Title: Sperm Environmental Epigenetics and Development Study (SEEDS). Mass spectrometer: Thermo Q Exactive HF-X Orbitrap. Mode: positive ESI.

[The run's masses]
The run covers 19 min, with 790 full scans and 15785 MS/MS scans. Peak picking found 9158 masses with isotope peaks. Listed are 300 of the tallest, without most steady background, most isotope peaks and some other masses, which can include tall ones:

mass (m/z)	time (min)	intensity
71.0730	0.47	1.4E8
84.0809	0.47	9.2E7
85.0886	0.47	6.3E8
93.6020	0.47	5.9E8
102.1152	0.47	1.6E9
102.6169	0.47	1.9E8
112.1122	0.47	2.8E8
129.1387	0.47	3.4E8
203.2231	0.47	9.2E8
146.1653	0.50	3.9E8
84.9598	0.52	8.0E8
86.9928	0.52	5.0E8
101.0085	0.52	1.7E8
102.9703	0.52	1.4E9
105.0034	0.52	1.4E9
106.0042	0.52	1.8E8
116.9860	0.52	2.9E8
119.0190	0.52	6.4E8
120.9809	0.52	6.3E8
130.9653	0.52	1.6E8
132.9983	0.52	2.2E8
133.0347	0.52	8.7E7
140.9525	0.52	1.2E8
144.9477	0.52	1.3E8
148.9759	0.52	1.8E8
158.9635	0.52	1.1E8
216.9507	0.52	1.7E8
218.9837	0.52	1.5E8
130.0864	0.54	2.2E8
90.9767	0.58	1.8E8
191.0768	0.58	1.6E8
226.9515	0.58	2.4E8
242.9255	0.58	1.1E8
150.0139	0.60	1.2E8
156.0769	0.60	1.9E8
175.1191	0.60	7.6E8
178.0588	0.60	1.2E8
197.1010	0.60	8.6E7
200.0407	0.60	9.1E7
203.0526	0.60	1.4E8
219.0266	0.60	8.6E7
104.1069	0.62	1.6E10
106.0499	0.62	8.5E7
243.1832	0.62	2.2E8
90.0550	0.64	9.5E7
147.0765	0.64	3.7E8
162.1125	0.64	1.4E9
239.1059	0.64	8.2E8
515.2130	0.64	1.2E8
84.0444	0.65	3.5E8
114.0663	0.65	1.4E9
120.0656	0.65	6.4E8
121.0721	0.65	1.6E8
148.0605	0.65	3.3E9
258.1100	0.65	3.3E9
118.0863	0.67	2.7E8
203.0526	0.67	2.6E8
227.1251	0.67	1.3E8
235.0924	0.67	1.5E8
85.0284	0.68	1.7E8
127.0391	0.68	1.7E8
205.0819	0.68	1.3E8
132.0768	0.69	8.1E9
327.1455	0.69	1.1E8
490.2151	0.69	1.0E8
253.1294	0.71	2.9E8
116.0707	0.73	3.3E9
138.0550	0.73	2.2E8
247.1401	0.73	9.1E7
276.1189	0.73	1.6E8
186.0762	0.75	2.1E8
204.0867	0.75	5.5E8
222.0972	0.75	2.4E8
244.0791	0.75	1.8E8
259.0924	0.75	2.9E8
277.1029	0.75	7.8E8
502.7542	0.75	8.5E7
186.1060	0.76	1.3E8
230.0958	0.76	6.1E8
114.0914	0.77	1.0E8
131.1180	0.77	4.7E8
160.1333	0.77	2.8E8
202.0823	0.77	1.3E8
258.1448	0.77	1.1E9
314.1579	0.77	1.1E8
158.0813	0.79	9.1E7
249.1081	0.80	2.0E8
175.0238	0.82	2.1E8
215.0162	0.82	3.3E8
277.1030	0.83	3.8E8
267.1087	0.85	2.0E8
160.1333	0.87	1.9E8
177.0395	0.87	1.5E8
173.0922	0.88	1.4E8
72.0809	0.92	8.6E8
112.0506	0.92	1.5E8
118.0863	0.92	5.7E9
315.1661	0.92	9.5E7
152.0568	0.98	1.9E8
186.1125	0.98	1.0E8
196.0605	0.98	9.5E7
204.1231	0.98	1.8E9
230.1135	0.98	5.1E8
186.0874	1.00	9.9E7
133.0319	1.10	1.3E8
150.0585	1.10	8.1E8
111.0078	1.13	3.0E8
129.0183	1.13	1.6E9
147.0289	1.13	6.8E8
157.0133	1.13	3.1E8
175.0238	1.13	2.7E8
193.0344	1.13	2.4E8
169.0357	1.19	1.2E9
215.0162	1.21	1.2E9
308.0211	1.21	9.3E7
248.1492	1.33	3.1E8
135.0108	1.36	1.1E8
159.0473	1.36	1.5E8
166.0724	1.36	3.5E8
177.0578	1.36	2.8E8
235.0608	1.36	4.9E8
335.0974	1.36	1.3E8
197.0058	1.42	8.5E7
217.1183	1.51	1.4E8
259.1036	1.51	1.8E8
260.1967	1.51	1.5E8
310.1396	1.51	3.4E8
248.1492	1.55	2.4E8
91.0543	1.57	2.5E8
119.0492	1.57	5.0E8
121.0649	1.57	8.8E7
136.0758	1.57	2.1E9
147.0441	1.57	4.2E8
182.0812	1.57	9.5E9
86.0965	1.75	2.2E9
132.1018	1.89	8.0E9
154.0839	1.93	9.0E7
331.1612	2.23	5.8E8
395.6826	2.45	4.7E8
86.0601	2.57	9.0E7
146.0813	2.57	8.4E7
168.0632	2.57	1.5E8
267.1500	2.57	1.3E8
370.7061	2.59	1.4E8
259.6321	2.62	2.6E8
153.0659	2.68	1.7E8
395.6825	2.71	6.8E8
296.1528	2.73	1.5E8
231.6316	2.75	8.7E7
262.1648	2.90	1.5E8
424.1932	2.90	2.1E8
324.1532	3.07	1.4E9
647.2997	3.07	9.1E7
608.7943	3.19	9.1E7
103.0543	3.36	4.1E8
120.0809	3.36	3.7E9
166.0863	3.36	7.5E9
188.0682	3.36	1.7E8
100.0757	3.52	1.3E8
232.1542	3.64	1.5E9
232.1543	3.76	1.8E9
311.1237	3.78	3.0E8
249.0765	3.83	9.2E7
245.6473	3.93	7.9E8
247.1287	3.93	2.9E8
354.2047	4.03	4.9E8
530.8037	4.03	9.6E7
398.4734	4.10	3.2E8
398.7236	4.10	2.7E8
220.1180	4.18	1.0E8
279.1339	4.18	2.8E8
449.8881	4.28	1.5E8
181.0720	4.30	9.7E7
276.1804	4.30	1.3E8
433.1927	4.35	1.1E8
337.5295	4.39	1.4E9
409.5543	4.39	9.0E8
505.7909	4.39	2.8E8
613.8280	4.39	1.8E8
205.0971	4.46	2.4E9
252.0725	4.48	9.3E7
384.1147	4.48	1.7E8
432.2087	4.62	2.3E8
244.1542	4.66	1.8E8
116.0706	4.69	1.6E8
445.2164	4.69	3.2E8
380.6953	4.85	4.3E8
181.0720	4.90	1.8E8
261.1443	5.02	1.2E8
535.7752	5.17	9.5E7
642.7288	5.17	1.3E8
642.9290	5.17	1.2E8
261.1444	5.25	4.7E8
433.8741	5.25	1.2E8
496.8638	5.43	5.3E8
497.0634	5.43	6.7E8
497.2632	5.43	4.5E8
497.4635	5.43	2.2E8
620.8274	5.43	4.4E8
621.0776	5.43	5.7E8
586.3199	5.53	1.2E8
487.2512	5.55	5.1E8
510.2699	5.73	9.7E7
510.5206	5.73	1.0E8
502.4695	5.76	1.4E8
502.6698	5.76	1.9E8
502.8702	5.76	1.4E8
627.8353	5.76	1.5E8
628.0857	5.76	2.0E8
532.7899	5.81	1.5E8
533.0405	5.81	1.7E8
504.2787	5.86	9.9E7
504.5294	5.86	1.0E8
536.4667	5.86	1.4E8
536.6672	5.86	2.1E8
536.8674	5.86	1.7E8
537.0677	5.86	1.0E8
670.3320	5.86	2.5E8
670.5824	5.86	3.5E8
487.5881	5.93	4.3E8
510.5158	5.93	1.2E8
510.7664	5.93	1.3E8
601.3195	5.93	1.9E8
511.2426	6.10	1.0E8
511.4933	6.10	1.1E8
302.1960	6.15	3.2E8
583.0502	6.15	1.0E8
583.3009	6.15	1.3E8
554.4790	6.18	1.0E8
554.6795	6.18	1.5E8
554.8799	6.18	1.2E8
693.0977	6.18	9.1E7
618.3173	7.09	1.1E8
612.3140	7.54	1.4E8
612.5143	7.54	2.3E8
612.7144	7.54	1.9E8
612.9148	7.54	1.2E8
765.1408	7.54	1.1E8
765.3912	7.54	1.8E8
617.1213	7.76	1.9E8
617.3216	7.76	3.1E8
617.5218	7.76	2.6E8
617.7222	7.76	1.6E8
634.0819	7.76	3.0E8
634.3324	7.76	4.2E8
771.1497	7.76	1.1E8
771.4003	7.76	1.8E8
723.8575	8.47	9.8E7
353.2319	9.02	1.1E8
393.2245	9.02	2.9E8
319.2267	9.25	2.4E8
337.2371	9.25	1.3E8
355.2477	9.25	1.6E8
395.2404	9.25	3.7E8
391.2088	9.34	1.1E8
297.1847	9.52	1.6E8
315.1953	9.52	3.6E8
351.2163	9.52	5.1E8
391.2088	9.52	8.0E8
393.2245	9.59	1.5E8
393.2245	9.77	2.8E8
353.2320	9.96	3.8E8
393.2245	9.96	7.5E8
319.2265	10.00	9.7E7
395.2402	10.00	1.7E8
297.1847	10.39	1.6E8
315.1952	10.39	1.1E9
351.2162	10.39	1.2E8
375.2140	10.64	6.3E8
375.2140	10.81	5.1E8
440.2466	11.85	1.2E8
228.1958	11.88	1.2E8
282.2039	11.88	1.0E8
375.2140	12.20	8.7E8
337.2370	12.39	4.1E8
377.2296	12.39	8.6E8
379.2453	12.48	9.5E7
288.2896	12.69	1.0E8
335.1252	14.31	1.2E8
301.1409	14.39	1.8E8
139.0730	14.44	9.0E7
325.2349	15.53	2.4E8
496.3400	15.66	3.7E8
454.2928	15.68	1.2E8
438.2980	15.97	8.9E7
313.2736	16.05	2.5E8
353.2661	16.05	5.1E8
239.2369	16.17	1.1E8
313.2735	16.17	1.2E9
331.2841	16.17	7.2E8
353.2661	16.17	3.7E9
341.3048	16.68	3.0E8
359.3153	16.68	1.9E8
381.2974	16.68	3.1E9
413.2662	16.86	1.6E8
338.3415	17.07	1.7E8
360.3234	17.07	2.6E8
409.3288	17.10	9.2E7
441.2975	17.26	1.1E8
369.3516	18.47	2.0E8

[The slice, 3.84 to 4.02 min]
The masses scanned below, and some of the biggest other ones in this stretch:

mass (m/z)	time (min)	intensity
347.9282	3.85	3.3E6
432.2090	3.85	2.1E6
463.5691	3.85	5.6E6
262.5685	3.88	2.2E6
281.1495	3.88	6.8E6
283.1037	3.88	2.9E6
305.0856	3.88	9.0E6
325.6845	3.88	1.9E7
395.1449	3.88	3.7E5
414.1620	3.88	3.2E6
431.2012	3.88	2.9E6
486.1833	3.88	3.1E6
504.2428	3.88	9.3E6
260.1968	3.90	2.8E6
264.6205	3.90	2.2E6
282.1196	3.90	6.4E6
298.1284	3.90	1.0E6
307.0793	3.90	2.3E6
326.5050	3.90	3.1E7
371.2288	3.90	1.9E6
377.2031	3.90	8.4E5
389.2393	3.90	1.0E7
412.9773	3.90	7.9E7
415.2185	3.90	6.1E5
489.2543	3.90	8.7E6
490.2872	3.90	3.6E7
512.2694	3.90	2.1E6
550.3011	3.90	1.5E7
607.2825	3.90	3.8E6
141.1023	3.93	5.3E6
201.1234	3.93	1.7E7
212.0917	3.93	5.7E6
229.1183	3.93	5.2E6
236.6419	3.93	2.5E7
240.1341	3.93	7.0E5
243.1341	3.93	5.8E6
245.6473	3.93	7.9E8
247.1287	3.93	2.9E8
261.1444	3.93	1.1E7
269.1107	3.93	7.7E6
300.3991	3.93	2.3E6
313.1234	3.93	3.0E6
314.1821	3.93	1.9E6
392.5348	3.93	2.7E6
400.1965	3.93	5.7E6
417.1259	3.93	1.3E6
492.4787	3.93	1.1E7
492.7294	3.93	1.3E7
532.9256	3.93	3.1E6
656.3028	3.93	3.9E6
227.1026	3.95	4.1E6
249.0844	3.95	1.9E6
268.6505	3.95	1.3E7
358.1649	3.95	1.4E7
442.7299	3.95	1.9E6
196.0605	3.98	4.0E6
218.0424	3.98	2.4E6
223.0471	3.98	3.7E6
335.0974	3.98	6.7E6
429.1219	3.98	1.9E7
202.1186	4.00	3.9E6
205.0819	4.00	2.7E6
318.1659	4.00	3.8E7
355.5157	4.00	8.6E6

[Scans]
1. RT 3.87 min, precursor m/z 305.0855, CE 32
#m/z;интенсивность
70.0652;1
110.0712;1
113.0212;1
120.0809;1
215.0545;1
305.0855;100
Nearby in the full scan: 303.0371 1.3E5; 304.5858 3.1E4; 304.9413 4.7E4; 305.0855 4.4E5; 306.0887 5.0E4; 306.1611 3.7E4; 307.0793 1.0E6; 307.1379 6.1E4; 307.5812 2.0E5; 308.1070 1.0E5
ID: Ion C11H14N4NaO5+, likely [M+Na]+ of C11H14N4O5; structure open. This ion alone may not settle the call.
Peak formulas, by exact mass: 305.0855 = precursor; 215.0545 = C8H8N4NaO2+ (C3H6O3 lost); 120.0809 = C8H10N+ (C3H4N3NaO5 lost); 113.0212 = C3H6NaO3+ (C8H8N4O2 lost); 110.0712 = C5H8N3+ (C6H6NNaO5 lost); 70.0652 = C4H8N+

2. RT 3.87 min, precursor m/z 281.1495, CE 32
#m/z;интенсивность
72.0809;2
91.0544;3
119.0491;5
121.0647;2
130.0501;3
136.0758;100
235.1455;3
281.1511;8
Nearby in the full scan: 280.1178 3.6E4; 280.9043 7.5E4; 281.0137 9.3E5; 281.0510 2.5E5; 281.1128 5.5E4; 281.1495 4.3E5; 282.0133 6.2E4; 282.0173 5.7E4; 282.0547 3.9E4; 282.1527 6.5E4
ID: [M+H]+, C14H20N2O4, CC(C)C(NC(=O)C(N)Cc1ccc(O)cc1)C(=O)O, Tyrosyl-Valine [level 2]. Compound class: Carboxylic acids and derivatives.
Peak formulas, by exact mass: 281.1511 = precursor; 136.0758 = C8H10NO+ tyrosine immonium; 121.0647 = C8H9O+ (C6H12N2O3 lost); 119.0491 = C8H7O+ (C6H14N2O3 lost); 91.0544 = C7H7+ benzyl/tropylium; 72.0809 = C4H10N+ valine immonium

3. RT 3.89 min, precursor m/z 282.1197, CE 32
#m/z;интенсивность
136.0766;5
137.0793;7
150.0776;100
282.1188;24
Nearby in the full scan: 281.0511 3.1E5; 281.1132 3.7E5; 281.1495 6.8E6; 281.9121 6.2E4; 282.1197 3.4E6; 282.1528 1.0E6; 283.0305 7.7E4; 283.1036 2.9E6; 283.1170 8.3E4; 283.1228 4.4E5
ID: Composition C11H16N5O4+; not identified further. Class: Purine nucleosides.
Peak formulas, by exact mass: 282.1188 = precursor; 150.0776 = C6H8N5+ (C5H8O4 lost); 136.0766 = C8H10NO+ (C3H6N4O3 lost)

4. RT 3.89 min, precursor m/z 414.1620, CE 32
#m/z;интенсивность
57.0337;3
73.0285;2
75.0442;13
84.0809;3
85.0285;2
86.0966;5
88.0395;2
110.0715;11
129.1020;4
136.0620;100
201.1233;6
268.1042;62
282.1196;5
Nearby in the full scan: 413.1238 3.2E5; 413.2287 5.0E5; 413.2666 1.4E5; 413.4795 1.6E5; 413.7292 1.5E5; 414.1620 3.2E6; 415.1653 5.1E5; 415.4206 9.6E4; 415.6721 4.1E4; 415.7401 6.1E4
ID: Neutral losses: C6H10O4 to 268.1042. Candidate ion formulas, none certain: C16H24N5O8+, score 0.61. Top candidate: [M+H]+ of C16H23N5O8. If C16H24N5O8+: assigned ions: 268.1042 C10H14N5O4+, 201.1233 C9H17N2O3+, 136.0620 C5H6N5+, 129.1020 C6H13N2O+, 110.0715 C5H8N3+, 86.0966 C5H12N+, 75.0442 C3H7O2+.

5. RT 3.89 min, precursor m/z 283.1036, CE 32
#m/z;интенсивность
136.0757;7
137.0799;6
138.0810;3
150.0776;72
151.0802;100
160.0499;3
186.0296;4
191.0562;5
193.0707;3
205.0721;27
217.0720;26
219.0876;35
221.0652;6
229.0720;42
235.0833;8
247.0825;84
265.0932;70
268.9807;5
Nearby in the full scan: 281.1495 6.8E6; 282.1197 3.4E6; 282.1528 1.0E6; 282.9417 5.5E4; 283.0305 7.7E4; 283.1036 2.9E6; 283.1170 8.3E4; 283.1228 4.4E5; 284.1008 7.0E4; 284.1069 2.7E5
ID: Comes out with scan 1, and the two masses fit one molecule, C11H14N4O5, as [M+Na]+ there and [M+H]+ here. From this scan alone: Neutral losses: H2O to 265.0932, 2 H2O to 247.0825, 3 H2O to 229.0720, CH2O2 + H2O to 219.0876. Low-mass fragments fit 150.0776 C6H8N5+, 136.0757 C8H10NO+.

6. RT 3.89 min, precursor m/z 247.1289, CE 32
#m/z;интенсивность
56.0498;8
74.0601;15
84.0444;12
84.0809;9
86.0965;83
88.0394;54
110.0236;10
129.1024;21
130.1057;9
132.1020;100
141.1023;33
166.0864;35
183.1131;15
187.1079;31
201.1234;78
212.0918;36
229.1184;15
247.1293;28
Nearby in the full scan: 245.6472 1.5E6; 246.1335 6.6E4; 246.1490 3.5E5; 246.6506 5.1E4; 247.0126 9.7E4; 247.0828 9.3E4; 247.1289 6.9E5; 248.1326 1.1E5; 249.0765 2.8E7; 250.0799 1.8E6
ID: C10H18N2O5, seen as [M+H]+. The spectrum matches aspartylleucine, CC(C)CC(NC(=O)C(N)CC(=O)O)C(=O)O (MSI level 2). Regioisomers cannot be ruled out by MS2.
Peak formulas, by exact mass: 247.1293 = precursor; 229.1184 = C10H17N2O4+ (H2O lost); 212.0918 = C10H14NO4+ (H2O + NH3 lost); 201.1234 = C9H17N2O3+ (CH2O2 lost); 187.1079 = C8H15N2O3+ (C2H4O2 lost); 183.1131 = C9H15N2O2+ (CH2O2 + H2O lost); 166.0864 = C9H12NO2+; 141.1023 = C7H13N2O+ (C3H6O4 lost); 132.1020 = C6H14NO2+ (C4H5NO3 lost); 129.1024 = C6H13N2O+ (C4H6O4 lost); 110.0236 = C5H4NO2+; 88.0394 = C3H6NO2+ (C7H13NO3 lost); 86.0965 = C5H12N+ (C5H7NO5 lost); 84.0809 = C5H10N+ (C5H9NO5 lost); 84.0444 = C4H6NO+ (C6H13NO4 lost); 74.0601 = C3H8NO+ (C7H11NO4 lost); 56.0498 = C3H6N+ (C7H13NO5 lost)

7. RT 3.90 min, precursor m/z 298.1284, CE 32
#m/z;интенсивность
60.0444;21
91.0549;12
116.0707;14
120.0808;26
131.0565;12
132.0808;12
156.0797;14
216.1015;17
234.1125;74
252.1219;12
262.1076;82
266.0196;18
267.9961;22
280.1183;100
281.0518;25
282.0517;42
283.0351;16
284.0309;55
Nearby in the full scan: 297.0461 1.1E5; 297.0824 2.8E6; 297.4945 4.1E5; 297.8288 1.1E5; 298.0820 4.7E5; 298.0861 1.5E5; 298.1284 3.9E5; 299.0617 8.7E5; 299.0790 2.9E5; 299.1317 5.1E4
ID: Best ion formula, uncertain: C14H20NO6+. The spectrum may be mixed.
Peak formulas, by exact mass: 280.1183 = C14H18NO5+ (H2O lost); 262.1076 = C14H16NO4+ (2 H2O lost); 234.1125 = C13H16NO3+ (CH2O2 + H2O lost); 216.1015 = C13H14NO2+; 132.0808 = C9H10N+ (C5H10O6 lost); 120.0808 = C8H10N+ (C6H10O6 lost); 116.0707 = C5H10NO2+ (C9H10O4 lost); 91.0549 = C7H7+; 60.0444 = C2H6NO+

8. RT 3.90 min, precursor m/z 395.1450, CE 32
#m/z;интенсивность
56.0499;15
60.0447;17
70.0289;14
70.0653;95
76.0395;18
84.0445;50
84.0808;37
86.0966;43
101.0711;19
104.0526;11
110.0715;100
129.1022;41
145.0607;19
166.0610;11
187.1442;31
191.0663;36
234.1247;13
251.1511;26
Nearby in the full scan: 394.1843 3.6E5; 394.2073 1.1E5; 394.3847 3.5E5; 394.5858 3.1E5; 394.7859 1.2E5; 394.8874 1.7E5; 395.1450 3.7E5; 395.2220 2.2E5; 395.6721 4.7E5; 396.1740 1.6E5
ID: Low-mass fragments fit 145.0607 C5H9N2O3+, 129.1022 C6H13N2O+, 110.0715 C5H8N3+, 101.0711 C4H9N2O+, 86.0966 C5H12N+, 84.0808 C5H10N+, 84.0445 C4H6NO+, 76.0395 C2H6NO2+, 70.0653 C4H8N+, 70.0289 C3H4NO+, 60.0447 C2H6NO+, 56.0499 C3H6N+. Commonly read as 110.0715 (histidine immonium), 86.0966 (leucine or isoleucine immonium), 84.0808 (lysine or pipecolate immonium), though other structures fit. The spectrum may be mixed.

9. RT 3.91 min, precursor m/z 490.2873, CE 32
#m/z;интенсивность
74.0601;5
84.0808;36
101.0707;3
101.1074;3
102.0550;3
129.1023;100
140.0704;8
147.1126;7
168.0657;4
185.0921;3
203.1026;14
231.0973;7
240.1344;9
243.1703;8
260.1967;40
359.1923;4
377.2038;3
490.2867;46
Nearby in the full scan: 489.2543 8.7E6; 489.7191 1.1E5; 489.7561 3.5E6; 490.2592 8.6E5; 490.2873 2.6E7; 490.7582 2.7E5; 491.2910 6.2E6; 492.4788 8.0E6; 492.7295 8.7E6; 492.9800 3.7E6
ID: Ion C21H40N5O8+, likely [M+H]+ of C21H39N5O8; structure open.
Peak formulas, by exact mass: 490.2867 = precursor; 260.1967 = C12H26N3O3+; 243.1703 = C12H23N2O3+; 240.1344 = C11H18N3O3+; 231.0973 = C9H15N2O5+; 203.1026 = C8H15N2O4+; 168.0657 = C8H10NO3+; 147.1126 = C6H15N2O2+; 140.0704 = C7H10NO2+; 129.1023 = C6H13N2O+; 84.0808 = C5H10N+; 74.0601 = C3H8NO+
Structure candidates for C21H39N5O8 [M+H]+, most likely first: CC(C)CC(NC(=O)C(CCCCN)NC(=O)C(CCC(=O)O)NC(=O)C(N)C(C)O)C(=O)O (in silico), p=10%; CCC(C)C(NC(=O)C(CCCCN)NC(=O)C(CCC(=O)O)NC(=O)C(N)C(C)O)C(=O)O (in silico), p=3%; not listed, p=87%

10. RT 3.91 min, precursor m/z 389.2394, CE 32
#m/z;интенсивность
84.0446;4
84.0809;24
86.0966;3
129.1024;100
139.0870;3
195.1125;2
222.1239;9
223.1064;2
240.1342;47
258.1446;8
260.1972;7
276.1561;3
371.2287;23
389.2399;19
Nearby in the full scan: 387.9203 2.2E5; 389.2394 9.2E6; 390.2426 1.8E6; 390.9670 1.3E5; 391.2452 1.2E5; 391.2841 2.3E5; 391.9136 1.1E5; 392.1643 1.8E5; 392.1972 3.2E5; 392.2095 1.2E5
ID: Tentatively Glu-Lys-Leu, CC(C)CC(NC(=O)C(CCCCN)NC(=O)C(N)CCC(=O)O)C(=O)O or a related isomer (C17H32N4O6, [M+H]+). Class: Polypeptides.
Peak formulas, by exact mass: 389.2399 = precursor; 371.2287 = C17H31N4O5+ (H2O lost); 260.1972 = C12H26N3O3+ (C5H7NO3 lost); 258.1446 = C11H20N3O4+ (C6H13NO2 lost); 240.1342 = C11H18N3O3+ (C6H15NO3 lost); 129.1024 = C6H13N2O+; 84.0809 = C5H10N+
Structure candidates for C17H32N4O6 [M+H]+, most likely first: Glu-Lys-Leu, CC(C)CC(NC(=O)C(CCCCN)NC(=O)C(N)CCC(=O)O)C(=O)O, p=9%; Glu-Lys-Ile, CCC(C)C(NC(=O)C(CCCCN)NC(=O)C(N)CCC(=O)O)C(=O)O, p=5%; not listed, p=86%

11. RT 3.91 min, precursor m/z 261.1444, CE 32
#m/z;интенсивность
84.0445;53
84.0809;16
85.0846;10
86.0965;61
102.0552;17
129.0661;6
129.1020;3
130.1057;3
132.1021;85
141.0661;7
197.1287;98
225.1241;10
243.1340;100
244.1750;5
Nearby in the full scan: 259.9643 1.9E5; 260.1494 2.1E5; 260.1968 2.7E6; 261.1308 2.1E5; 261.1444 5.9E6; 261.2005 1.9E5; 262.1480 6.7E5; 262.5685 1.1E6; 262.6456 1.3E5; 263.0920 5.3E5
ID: Ion C11H21N2O5+, likely [M+H]+ of C11H20N2O5; structure open. Class: Carboxylic acids and derivatives.
Peak formulas, by exact mass: 243.1340 = C11H19N2O4+ (H2O lost); 225.1241 = C11H17N2O3+ (2 H2O lost); 197.1287 = C10H17N2O2+ (CH2O2 + H2O lost); 141.0661 = C6H9N2O2+ (C5H12O3 lost); 132.1021 = C6H14NO2+ (C5H7NO3 lost); 129.0661 = C5H9N2O2+ (C6H12O3 lost); 102.0552 = C4H8NO2+ (C7H13NO3 lost); 86.0965 = C5H12N+ (C6H9NO5 lost); 84.0809 = C5H10N+ (C6H11NO5 lost); 84.0445 = C4H6NO+ (C7H15NO4 lost)
Structure candidates for C11H20N2O5 [M+H]+, most likely first: Glu-Leu, CC(C)CC(NC(=O)C(N)CCC(=O)O)C(=O)O, p=50%; glutamylisoleucine, CCC(C)C(NC(=O)C(N)CCC(=O)O)C(=O)O, p=4%; not listed, p=46%

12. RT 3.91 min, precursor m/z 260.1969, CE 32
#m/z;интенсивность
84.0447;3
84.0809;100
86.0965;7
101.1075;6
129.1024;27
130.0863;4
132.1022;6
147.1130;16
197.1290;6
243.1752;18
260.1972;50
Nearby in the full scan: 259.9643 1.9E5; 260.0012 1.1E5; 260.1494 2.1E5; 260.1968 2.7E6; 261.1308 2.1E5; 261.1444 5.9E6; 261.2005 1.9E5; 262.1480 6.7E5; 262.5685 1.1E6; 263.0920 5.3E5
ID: Elutes with scan 9, whose fragments include this mass, so it may be a piece formed before the scan. From this scan alone: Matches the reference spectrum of H-Lys-Leu-OH. Formula C12H25N3O3, ion [M+H]+, structure CC(C)CC(NC(=O)C(N)CCCCN)C(=O)O. The isomer Lysyl-Isoleucine (CCC(C)C(NC(=O)C(N)CCCCN)C(=O)O) fits about as well.
Peak formulas, by exact mass: 260.1972 = precursor; 147.1130 = C6H15N2O2+ (C6H11NO lost); 132.1022 = C6H14NO2+ (C6H12N2O lost); 130.0863 = C6H12NO2+ (C6H14N2O lost); 129.1024 = C6H13N2O+ (C6H13NO2 lost); 101.1075 = C5H13N2+ (C7H13NO3 lost); 86.0965 = C5H12N+ (C7H14N2O3 lost); 84.0809 = C5H10N+ (C7H16N2O3 lost); 84.0447 = C4H6NO+ (C8H20N2O2 lost)

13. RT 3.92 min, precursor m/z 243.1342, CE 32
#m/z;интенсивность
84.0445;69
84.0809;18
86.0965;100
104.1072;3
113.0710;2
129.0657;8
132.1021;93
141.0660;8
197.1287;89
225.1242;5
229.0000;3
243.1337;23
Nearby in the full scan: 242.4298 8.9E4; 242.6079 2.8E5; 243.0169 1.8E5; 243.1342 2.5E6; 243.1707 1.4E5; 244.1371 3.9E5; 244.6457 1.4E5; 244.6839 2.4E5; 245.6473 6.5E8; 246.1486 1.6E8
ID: Comes out with scan 11, and together they fit one molecule, C11H20N2O5, as [M+H]+ there and [M+H-H2O]+ here. So this ion is probably C11H19N2O4+.
Peak formulas, by exact mass: 243.1337 = precursor; 225.1242 = C11H17N2O3+ (H2O lost); 197.1287 = C10H17N2O2+ (CH2O2 lost); 132.1021 = C6H14NO2+ (C5H5NO2 lost); 129.0657 = C5H9N2O2+ (C6H10O2 lost); 86.0965 = C5H12N+ (C6H7NO4 lost); 84.0809 = C5H10N+ (C6H9NO4 lost); 84.0445 = C4H6NO+ (C7H13NO3 lost)

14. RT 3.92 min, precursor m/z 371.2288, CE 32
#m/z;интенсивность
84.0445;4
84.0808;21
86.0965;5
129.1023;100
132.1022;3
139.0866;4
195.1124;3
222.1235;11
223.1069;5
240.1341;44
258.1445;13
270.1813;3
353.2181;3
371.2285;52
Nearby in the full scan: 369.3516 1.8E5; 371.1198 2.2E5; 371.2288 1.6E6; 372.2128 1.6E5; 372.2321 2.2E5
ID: Appears at about the same time as scan 10, and the two masses fit one molecule, C17H32N4O6, as [M+H]+ there and [M+H-H2O]+ here. The ion is then C17H31N4O5+.
Peak formulas, by exact mass: 371.2285 = precursor; 258.1445 = C11H20N3O4+ (C6H11NO lost); 240.1341 = C11H18N3O3+ (C6H13NO2 lost); 223.1069 = C11H15N2O3+ (C6H16N2O2 lost); 222.1235 = C11H16N3O2+ (C6H15NO3 lost); 139.0866 = C7H11N2O+; 129.1023 = C6H13N2O+; 86.0965 = C5H12N+; 84.0808 = C5H10N+

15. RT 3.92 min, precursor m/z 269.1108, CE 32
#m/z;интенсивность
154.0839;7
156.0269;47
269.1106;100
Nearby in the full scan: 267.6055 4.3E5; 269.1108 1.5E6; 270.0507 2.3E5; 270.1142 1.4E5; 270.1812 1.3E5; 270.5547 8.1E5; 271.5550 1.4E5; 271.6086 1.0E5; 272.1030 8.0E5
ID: Elutes with scan 6, and the two masses fit one molecule, C10H18N2O5, as [M+H]+ there and [M+Na]+ here. Tentatively aspartylleucine, CC(C)CC(NC(=O)C(N)CC(=O)O)C(=O)O or a related isomer (C10H18N2O5, [M+Na]+). Class: Carboxylic acids and derivatives.
Peak formulas, by exact mass: 269.1106 = precursor; 156.0269 = C4H7NNaO4+ (C6H11NO lost); 154.0839 = C6H13NNaO2+ (C4H5NO3 lost)
Structure candidates for C10H18N2O5 [M+Na]+, most likely first: aspartylleucine, CC(C)CC(NC(=O)C(N)CC(=O)O)C(=O)O, p=16%; Ile-Asp, CCC(C)C(N)C(=O)NC(CC(=O)O)C(=O)O, p=10%; Leu-Asp, CC(C)CC(N)C(=O)NC(CC(=O)O)C(=O)O, p=5%; Asp-Ile, CCC(C)C(NC(=O)C(N)CC(=O)O)C(=O)O, p=5%; not listed, p=64%

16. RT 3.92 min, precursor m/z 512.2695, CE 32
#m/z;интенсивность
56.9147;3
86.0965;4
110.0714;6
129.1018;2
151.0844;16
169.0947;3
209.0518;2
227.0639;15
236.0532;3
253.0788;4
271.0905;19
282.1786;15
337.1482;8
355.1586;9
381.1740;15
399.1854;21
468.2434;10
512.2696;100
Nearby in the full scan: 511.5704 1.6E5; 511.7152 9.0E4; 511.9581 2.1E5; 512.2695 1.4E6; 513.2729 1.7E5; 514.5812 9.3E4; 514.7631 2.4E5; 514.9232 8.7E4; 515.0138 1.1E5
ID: Elutes with scan 9, and the two masses fit one molecule, C21H39N5O8, as [M+H]+ there and [M+Na]+ here. The ion is then C21H39N5NaO8+.
Peak formulas, by exact mass: 512.2696 = precursor; 468.2434 = C19H35N5NaO7+ (C2H4O lost); 399.1854 = C15H28N4NaO7+ (C6H11NO lost); 381.1740 = C15H26N4NaO6+ (C6H13NO2 lost); 355.1586 = C13H24N4NaO6+ (C8H15NO2 lost); 337.1482 = C13H22N4NaO5+ (C8H17NO3 lost); 282.1786 = C12H25N3NaO3+; 271.0905 = C9H16N2NaO6+; 236.0532 = C9H11NNaO5+; 227.0639 = C7H12N2NaO5+; 209.0518 = C4H9N4O6+; 169.0947 = C6H14N2NaO2+; 151.0844 = C6H12N2NaO+; 129.1018 = C6H13N2O+; 110.0714 = C5H8N3+; 86.0965 = C5H12N+

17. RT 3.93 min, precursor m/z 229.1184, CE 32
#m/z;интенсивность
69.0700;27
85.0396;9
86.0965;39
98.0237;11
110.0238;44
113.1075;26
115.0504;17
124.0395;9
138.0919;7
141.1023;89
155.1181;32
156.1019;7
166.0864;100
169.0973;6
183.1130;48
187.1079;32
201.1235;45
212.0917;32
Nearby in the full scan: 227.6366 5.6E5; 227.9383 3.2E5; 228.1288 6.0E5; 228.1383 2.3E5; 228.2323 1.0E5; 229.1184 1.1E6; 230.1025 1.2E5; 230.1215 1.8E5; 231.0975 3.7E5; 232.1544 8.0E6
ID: Appears at about the same time as scan 6, and together they fit one molecule, C10H18N2O5, as [M+H]+ there and [M+H-H2O]+ here. That would make the ion C10H17N2O4+.
Peak formulas, by exact mass: 212.0917 = C10H14NO4+ (NH3 lost); 201.1235 = C9H17N2O3+ (CO lost); 187.1079 = C8H15N2O3+ (C2H2O lost); 183.1130 = C9H15N2O2+ (CH2O2 lost); 169.0973 = C8H13N2O2+ (C2H4O2 lost); 166.0864 = C9H12NO2+ (CH5NO2 lost); 156.1019 = C8H14NO2+ (C2H3NO2 lost); 155.1181 = C8H15N2O+ (C2H2O3 lost); 141.1023 = C7H13N2O+ (C3H4O3 lost); 138.0919 = C8H12NO+ (C2H5NO3 lost); 124.0395 = C6H6NO2+ (C4H11NO2 lost); 115.0504 = C4H7N2O2+ (C6H10O2 lost); 113.1075 = C6H13N2+ (C4H4O4 lost); 110.0238 = C5H4NO2+ (C5H13NO2 lost); 98.0237 = C4H4NO2+ (C6H13NO2 lost); 86.0965 = C5H12N+ (C5H5NO4 lost); 85.0396 = C3H5N2O+ (C7H12O3 lost); 69.0700 = C5H9+ (C5H8N2O4 lost)

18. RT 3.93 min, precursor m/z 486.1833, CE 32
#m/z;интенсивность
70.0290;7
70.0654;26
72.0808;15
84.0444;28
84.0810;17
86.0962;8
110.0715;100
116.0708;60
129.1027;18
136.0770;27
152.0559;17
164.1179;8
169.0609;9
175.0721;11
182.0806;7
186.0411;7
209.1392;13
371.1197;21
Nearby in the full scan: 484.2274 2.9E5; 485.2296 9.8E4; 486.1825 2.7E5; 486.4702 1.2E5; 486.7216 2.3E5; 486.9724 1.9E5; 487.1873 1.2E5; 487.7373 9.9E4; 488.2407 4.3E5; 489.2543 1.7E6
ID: Low-mass fragments fit 169.0609 C7H9N2O3+, 164.1179 C9H14N3+, 129.1027 C6H13N2O+, 116.0708 C5H10NO2+, 110.0715 C5H8N3+, 86.0962 C5H12N+, 84.0810 C5H10N+, 84.0444 C4H6NO+, 72.0808 C4H10N+, 70.0654 C4H8N+, 70.0290 C3H4NO+. Commonly read as 110.0715 (histidine immonium), 84.0810 (lysine or pipecolate immonium), 84.0444 (glutamate or glutamine fragment), though other structures fit. Candidate ion formulas, none certain: C19H28N5O10+, score 0.42. The spectrum may be mixed.

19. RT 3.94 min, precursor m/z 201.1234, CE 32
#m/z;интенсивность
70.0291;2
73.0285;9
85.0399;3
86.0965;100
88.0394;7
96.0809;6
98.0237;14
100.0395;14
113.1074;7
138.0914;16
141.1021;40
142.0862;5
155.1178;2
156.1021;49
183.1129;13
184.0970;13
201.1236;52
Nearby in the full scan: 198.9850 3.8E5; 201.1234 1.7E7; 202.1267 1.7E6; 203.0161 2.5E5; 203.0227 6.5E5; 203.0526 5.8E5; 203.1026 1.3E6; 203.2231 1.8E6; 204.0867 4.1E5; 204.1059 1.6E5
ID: Elutes with scan 6, whose fragments include this mass, so it may be a piece formed before the scan. From this scan alone: Composition C9H17N2O3+; not identified further. May be an in-source fragment.
Peak formulas, by exact mass: 201.1236 = precursor; 184.0970 = C9H14NO3+ (NH3 lost); 183.1129 = C9H15N2O2+ (H2O lost); 156.1021 = C8H14NO2+ (CH3NO lost); 142.0862 = C7H12NO2+ (C2H5NO lost); 141.1021 = C7H13N2O+ (C2H4O2 lost); 138.0914 = C8H12NO+ (CH5NO2 lost); 113.1074 = C6H13N2+ (C3H4O3 lost); 100.0395 = C4H6NO2+ (C5H11NO lost); 98.0237 = C4H4NO2+ (C5H13NO lost); 96.0809 = C6H10N+ (C3H7NO3 lost); 88.0394 = C3H6NO2+ (C6H11NO lost); 86.0965 = C5H12N+ (C4H5NO3 lost); 73.0285 = C3H5O2+ (C6H12N2O lost)

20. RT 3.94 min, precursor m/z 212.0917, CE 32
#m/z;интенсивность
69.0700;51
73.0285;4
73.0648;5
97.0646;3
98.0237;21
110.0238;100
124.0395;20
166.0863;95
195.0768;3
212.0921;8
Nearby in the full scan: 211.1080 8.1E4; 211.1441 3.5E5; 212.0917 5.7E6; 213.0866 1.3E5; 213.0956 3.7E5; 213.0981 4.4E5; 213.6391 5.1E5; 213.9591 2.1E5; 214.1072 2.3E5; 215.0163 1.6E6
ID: Appears at about the same time as scan 6, which has this ion among its fragments, so it may be a piece broken off in the ion source. From this scan alone: Composition C10H14NO4+; not identified further. Class: Carboxylic acids and derivatives.
Peak formulas, by exact mass: 212.0921 = precursor; 166.0863 = C9H12NO2+ (CH2O2 lost); 124.0395 = C6H6NO2+ (C4H8O2 lost); 110.0238 = C5H4NO2+ (C5H10O2 lost); 98.0237 = C4H4NO2+ (C6H10O2 lost); 73.0648 = C4H9O+ (C6H5NO3 lost); 73.0285 = C3H5O2+ (C7H9NO2 lost); 69.0700 = C5H9+ (C5H5NO4 lost)

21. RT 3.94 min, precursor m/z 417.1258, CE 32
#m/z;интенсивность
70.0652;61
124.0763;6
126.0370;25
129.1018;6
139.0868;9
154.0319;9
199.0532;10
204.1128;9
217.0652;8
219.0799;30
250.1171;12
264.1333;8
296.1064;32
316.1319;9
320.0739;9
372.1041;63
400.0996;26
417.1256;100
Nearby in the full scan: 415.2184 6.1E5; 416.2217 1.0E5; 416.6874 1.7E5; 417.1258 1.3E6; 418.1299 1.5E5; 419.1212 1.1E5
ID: Ion C16H25N4O5S2+, likely [M+H]+ of C16H24N4O5S2; structure open.
Peak formulas, by exact mass: 417.1256 = precursor; 400.0996 = C16H22N3O5S2+ (NH3 lost); 372.1041 = C15H22N3O4S2+ (CH3NO lost); 320.0739 = C11H18N3O4S2+ (C5H7NO lost); 316.1319 = C13H22N3O4S+ (C3H3NOS lost); 296.1064 = C13H18N3O3S+ (C3H7NO2S lost); 204.1128 = C11H14N3O+; 199.0532 = C8H11N2O2S+; 154.0319 = C7H8NOS+; 139.0868 = C7H11N2O+; 129.1018 = C6H13N2O+; 126.0370 = C6H8NS+; 124.0763 = C7H10NO+; 70.0652 = C4H8N+
Structure candidates for C16H24N4O5S2 [M+H]+, most likely first: NC1CSSCC(C(=O)O)NC(=O)C2CCCN2C(=O)C2CCCN2C1=O (in silico), p=12%; not listed, p=88%

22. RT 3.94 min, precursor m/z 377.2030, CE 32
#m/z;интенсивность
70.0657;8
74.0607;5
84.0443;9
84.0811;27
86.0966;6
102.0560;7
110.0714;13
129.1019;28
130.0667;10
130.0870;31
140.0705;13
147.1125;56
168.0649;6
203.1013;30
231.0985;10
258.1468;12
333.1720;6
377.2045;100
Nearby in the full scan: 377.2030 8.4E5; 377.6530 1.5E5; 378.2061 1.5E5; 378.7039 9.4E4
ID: Tentatively TEK, CC(O)C(N)C(=O)NC(CCC(=O)O)C(=O)NC(CCCCN)C(=O)O or a related isomer (C15H28N4O7, [M+H]+). Class: Polypeptides.
Peak formulas, by exact mass: 377.2045 = precursor; 231.0985 = C9H15N2O5+ (C6H14N2O2 lost); 168.0649 = C8H10NO3+; 147.1125 = C6H15N2O2+; 140.0705 = C7H10NO2+; 130.0870 = C6H12NO2+; 129.1019 = C6H13N2O+; 110.0714 = C5H8N3+; 102.0560 = C4H8NO2+; 86.0966 = C5H12N+; 84.0811 = C5H10N+; 84.0443 = C4H6NO+; 74.0607 = C3H8NO+; 70.0657 = C4H8N+
Structure candidates for C15H28N4O7 [M+H]+, most likely first: TEK, CC(O)C(N)C(=O)NC(CCC(=O)O)C(=O)NC(CCCCN)C(=O)O, p=30%; not listed, p=70%

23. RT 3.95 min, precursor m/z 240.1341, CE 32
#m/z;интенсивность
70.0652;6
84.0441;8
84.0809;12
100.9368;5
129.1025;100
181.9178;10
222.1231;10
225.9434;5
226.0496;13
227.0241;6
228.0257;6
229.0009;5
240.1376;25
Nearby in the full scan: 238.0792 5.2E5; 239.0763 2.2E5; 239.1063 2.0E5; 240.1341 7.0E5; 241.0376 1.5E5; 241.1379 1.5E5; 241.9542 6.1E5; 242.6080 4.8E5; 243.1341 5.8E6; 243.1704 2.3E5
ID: Comes out with scan 10, which has this ion among its fragments, so it may be a piece formed before the scan. Without that clue: Ion C11H18N3O3+, likely [M+H]+ of C11H17N3O3; structure open. Class: Carboxylic acids and derivatives.
Peak formulas, by exact mass: 222.1231 = C11H16N3O2+ (H2O lost); 129.1025 = C6H13N2O+ (C5H5NO2 lost); 84.0809 = C5H10N+ (C6H8N2O3 lost); 84.0441 = C4H6NO+ (C7H12N2O2 lost); 70.0652 = C4H8N+ (C7H10N2O3 lost)
Structure candidates, most likely first: O=C1CCC(C(=O)NC2CCCCNC2=O)N1 as [M+H]+ (in silico), p=20%; PyroGlu-Lys, NCCCCC(NC(=O)C1CCC(=O)N1)C(=O)O as [M+H-H2O]+, p=3%; not listed, p=77%

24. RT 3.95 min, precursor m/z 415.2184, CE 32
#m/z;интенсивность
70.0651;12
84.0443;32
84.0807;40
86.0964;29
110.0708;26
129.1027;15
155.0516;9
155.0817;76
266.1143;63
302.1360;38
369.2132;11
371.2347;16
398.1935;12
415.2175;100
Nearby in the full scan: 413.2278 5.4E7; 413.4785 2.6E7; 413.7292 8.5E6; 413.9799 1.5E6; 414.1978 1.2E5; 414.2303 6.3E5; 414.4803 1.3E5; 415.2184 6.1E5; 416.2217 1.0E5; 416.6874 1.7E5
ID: Composition C18H31N4O7+; not identified further.
Peak formulas, by exact mass: 415.2175 = precursor; 398.1935 = C18H28N3O7+ (NH3 lost); 369.2132 = C17H29N4O5+ (CH2O2 lost); 266.1143 = C12H16N3O4+ (C6H15NO3 lost); 155.0817 = C7H11N2O2+; 129.1027 = C6H13N2O+; 110.0708 = C5H8N3+; 86.0964 = C5H12N+; 84.0807 = C5H10N+; 84.0443 = C4H6NO+; 70.0651 = C4H8N+

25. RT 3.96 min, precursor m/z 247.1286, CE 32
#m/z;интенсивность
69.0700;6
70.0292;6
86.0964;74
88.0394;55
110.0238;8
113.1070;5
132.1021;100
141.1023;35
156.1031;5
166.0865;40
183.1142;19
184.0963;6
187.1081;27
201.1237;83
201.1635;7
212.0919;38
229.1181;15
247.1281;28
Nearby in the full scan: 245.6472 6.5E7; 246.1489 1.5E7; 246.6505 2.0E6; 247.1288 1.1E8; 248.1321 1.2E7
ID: [M+H]+ of C10H18N2O5. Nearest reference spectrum aspartylleucine, CC(C)CC(NC(=O)C(N)CC(=O)O)C(=O)O; the fit is partial, so an isomer is as likely.
Peak formulas, by exact mass: 247.1281 = precursor; 229.1181 = C10H17N2O4+ (H2O lost); 212.0919 = C10H14NO4+ (H2O + NH3 lost); 201.1237 = C9H17N2O3+ (CH2O2 lost); 187.1081 = C8H15N2O3+ (C2H4O2 lost); 184.0963 = C9H14NO3+ (CH5NO2 lost); 166.0865 = C9H12NO2+; 141.1023 = C7H13N2O+ (C3H6O4 lost); 132.1021 = C6H14NO2+ (C4H5NO3 lost); 113.1070 = C6H13N2+ (C4H6O5 lost); 110.0238 = C5H4NO2+; 88.0394 = C3H6NO2+ (C7H13NO3 lost); 86.0964 = C5H12N+ (C5H7NO5 lost); 70.0292 = C3H4NO+ (C7H15NO4 lost); 69.0700 = C5H9+ (C5H10N2O5 lost)

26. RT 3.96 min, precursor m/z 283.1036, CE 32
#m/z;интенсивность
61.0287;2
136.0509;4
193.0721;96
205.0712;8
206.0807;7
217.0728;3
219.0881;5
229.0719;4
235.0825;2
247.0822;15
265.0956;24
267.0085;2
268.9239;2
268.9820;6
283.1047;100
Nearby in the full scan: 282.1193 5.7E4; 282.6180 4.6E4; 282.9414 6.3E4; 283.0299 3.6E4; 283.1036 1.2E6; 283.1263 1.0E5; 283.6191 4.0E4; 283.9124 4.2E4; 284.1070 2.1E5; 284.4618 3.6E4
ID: Appears at about the same time as scan 1, and the two masses fit one molecule, C11H14N4O5, as [M+Na]+ there and [M+H]+ here. So this ion is probably C11H15N4O5+.
Peak formulas, by exact mass: 283.1047 = precursor; 247.0822 = C11H11N4O3+ (2 H2O lost); 229.0719 = C11H9N4O2+ (3 H2O lost); 219.0881 = C10H11N4O2+ (CH2O2 + H2O lost); 193.0721 = C8H9N4O2+ (C3H6O3 lost)

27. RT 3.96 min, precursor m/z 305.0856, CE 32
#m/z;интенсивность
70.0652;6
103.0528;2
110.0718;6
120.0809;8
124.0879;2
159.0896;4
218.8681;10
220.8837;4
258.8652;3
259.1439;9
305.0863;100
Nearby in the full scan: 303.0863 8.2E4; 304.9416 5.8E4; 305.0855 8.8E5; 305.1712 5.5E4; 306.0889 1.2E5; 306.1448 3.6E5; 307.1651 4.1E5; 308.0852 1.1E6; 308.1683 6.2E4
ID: Ion C11H14N4NaO5+, likely [M+Na]+ of C11H14N4O5; structure open. This ion alone may not settle the call.
Peak formulas, by exact mass: 305.0863 = precursor; 159.0896 = C8H12N2Na+ (C3H2N2O5 lost); 124.0879 = C6H10N3+ (C5H4NNaO5 lost); 120.0809 = C8H10N+ (C3H4N3NaO5 lost); 110.0718 = C5H8N3+ (C6H6NNaO5 lost); 70.0652 = C4H8N+

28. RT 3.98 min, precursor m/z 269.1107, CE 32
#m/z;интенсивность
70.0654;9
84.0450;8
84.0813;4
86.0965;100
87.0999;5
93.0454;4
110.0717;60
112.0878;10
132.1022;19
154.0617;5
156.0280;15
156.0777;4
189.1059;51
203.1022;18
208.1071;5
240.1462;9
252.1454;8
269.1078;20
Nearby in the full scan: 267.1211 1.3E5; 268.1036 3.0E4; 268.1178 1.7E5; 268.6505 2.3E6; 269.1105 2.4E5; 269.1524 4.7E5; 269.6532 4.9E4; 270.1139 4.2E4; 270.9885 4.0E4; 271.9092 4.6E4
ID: Comes out with scan 6, and the two masses fit one molecule, C10H18N2O5, as [M+H]+ there and [M+Na]+ here. Tentatively aspartylleucine, CC(C)CC(NC(=O)C(N)CC(=O)O)C(=O)O or a related isomer (C10H18N2O5, [M+Na]+). Class: Carboxylic acids and derivatives. This scan alone may not settle the call. The spectrum may be mixed.
Peak formulas, by exact mass: 269.1078 = precursor; 203.1022 = C8H15N2O4+ (C2H3NaO lost); 132.1022 = C6H14NO2+ (C4H4NNaO3 lost); 86.0965 = C5H12N+ (C5H6NNaO5 lost); 84.0813 = C5H10N+ (C5H8NNaO5 lost); 84.0450 = C4H6NO+ (C6H12NNaO4 lost); 70.0654 = C4H8N+ (C6H10NNaO5 lost)
Structure candidates for C10H18N2O5 [M+Na]+, most likely first: aspartylleucine, CC(C)CC(NC(=O)C(N)CC(=O)O)C(=O)O, p=14%; Ile-Asp, CCC(C)C(N)C(=O)NC(CC(=O)O)C(=O)O, p=9%; Leu-Asp, CC(C)CC(N)C(=O)NC(CC(=O)O)C(=O)O, p=5%; Asp-Ile, CCC(C)C(NC(=O)C(N)CC(=O)O)C(=O)O, p=5%; not listed, p=67%

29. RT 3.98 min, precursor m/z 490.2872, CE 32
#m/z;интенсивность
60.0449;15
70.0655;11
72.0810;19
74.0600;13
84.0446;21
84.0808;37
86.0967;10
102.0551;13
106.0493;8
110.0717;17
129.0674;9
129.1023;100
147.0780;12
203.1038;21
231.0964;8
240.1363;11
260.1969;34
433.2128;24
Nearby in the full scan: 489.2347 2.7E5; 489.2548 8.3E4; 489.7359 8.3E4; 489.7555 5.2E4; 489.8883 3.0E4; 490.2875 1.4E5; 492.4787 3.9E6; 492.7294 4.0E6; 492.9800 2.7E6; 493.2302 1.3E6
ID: Low-mass fragments fit 129.1023 C6H13N2O+, 110.0717 C5H8N3+, 106.0493 C3H8NO3+, 102.0551 C4H8NO2+, 86.0967 C5H12N+, 84.0808 C5H10N+, 84.0446 C4H6NO+, 74.0600 C3H8NO+, 72.0810 C4H10N+, 70.0655 C4H8N+, 60.0449 C2H6NO+. Commonly read as 110.0717 (histidine immonium), 84.0808 (lysine or pipecolate immonium), 84.0446 (glutamate or glutamine fragment), though other structures fit. The spectrum may be mixed.

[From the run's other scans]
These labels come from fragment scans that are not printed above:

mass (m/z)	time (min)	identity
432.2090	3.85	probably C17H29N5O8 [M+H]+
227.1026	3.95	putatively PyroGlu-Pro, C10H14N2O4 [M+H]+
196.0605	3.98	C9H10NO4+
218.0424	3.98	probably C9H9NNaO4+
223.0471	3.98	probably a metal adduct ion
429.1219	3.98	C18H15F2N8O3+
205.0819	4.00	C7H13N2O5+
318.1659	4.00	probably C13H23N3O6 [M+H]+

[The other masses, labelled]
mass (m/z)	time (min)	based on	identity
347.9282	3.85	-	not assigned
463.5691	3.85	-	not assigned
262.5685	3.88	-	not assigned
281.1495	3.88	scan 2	putatively Tyrosyl-Valine, C14H20N2O4 [M+H]+
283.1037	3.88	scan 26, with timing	probably [M+H]+ of the molecule that gives 305.0856 (C11H14N4O5)
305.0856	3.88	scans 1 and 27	probably C11H14N4O5 [M+Na]+
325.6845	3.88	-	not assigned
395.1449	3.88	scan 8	not assigned
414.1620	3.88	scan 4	not assigned
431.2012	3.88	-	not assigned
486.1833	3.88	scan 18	not assigned
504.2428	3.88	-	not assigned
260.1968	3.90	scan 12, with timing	putatively H-Lys-Leu-OH or an isomer, C12H25N3O3 [M+H]+, though it may just be an in-source fragment of the molecule that gives 490.2872 (C21H39N5O8)
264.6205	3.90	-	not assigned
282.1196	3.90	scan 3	C11H16N5O4+
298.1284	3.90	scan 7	tentatively C14H20NO6+ (the spectrum may be mixed)
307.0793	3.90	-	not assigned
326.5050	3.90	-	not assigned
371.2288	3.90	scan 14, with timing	probably [M+H-H2O]+ of the molecule that gives 389.2393 (tentatively Glu-Lys-Leu or an isomer)
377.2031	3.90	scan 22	tentatively TEK or an isomer, C15H28N4O7 [M+H]+
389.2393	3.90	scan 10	tentatively Glu-Lys-Leu or an isomer, C17H32N4O6 [M+H]+
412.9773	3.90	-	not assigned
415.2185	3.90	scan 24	C18H31N4O7+
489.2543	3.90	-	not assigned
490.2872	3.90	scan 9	probably C21H39N5O8 [M+H]+
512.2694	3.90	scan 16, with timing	probably [M+Na]+ of the molecule that gives 490.2872 (C21H39N5O8)
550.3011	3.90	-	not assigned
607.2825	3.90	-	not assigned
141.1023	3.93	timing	probably an in-source fragment of the molecule that gives 247.1287 (putatively aspartylleucine or an isomer)
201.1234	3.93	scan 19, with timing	C9H17N2O3+, probably an in-source fragment of the molecule that gives 247.1287 (putatively aspartylleucine or an isomer)
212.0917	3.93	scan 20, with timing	C10H14NO4+, probably an in-source fragment of the molecule that gives 247.1287 (putatively aspartylleucine or an isomer)
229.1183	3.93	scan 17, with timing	probably [M+H-H2O]+ of the molecule that gives 247.1287 (putatively aspartylleucine or an isomer)
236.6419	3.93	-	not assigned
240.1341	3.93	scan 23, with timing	C11H18N3O3+, probably an in-source fragment of the molecule that gives 389.2393 (tentatively Glu-Lys-Leu or an isomer)
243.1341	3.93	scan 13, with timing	probably [M+H-H2O]+ of the molecule that gives 261.1444 (C11H20N2O5)
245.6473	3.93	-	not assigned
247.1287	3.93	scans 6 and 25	putatively aspartylleucine or an isomer, C10H18N2O5 [M+H]+
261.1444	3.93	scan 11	probably C11H20N2O5 [M+H]+
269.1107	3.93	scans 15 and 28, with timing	probably [M+Na]+ of the molecule that gives 247.1287 (putatively aspartylleucine or an isomer)
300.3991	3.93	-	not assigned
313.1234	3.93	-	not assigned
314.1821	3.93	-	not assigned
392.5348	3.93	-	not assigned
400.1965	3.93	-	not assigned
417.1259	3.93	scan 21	probably C16H24N4O5S2 [M+H]+
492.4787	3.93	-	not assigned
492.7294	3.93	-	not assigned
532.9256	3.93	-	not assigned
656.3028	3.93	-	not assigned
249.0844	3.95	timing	probably [M+Na]+ of the molecule that gives 227.1026 (putatively PyroGlu-Pro)
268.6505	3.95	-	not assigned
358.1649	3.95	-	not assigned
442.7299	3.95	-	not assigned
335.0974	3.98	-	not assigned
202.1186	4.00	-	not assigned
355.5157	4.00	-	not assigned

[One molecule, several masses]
- At 3.88 min, 2 masses probably come from one molecule, C11H14N4O5: 305.0856 [M+Na]+ and 283.1037 [M+H]+.
- At 3.90 min, 3 masses probably come from one molecule, tentatively Glu-Lys-Leu or an isomer (C17H32N4O6): 389.2393 [M+H]+, 371.2288 [M+H-H2O]+ and 240.1341 fragment.
- At 3.90 min, 2 masses probably come from one molecule, C21H39N5O8: 490.2872 [M+H]+ and 512.2694 [M+Na]+.
- At 3.93 min, 6 masses probably come from one molecule, putatively aspartylleucine or an isomer (C10H18N2O5): 247.1287 [M+H]+, 269.1107 [M+Na]+, 229.1183 [M+H-H2O]+, 141.1023 fragment, 201.1234 fragment and 212.0917 fragment.
- At 3.93 min, 2 masses probably come from one molecule, C11H20N2O5: 261.1444 [M+H]+ and 243.1341 [M+H-H2O]+.
- At 3.95 min, 2 masses probably come from one molecule, putatively PyroGlu-Pro (C10H14N2O4): 227.1026 [M+H]+ and 249.0844 [M+Na]+.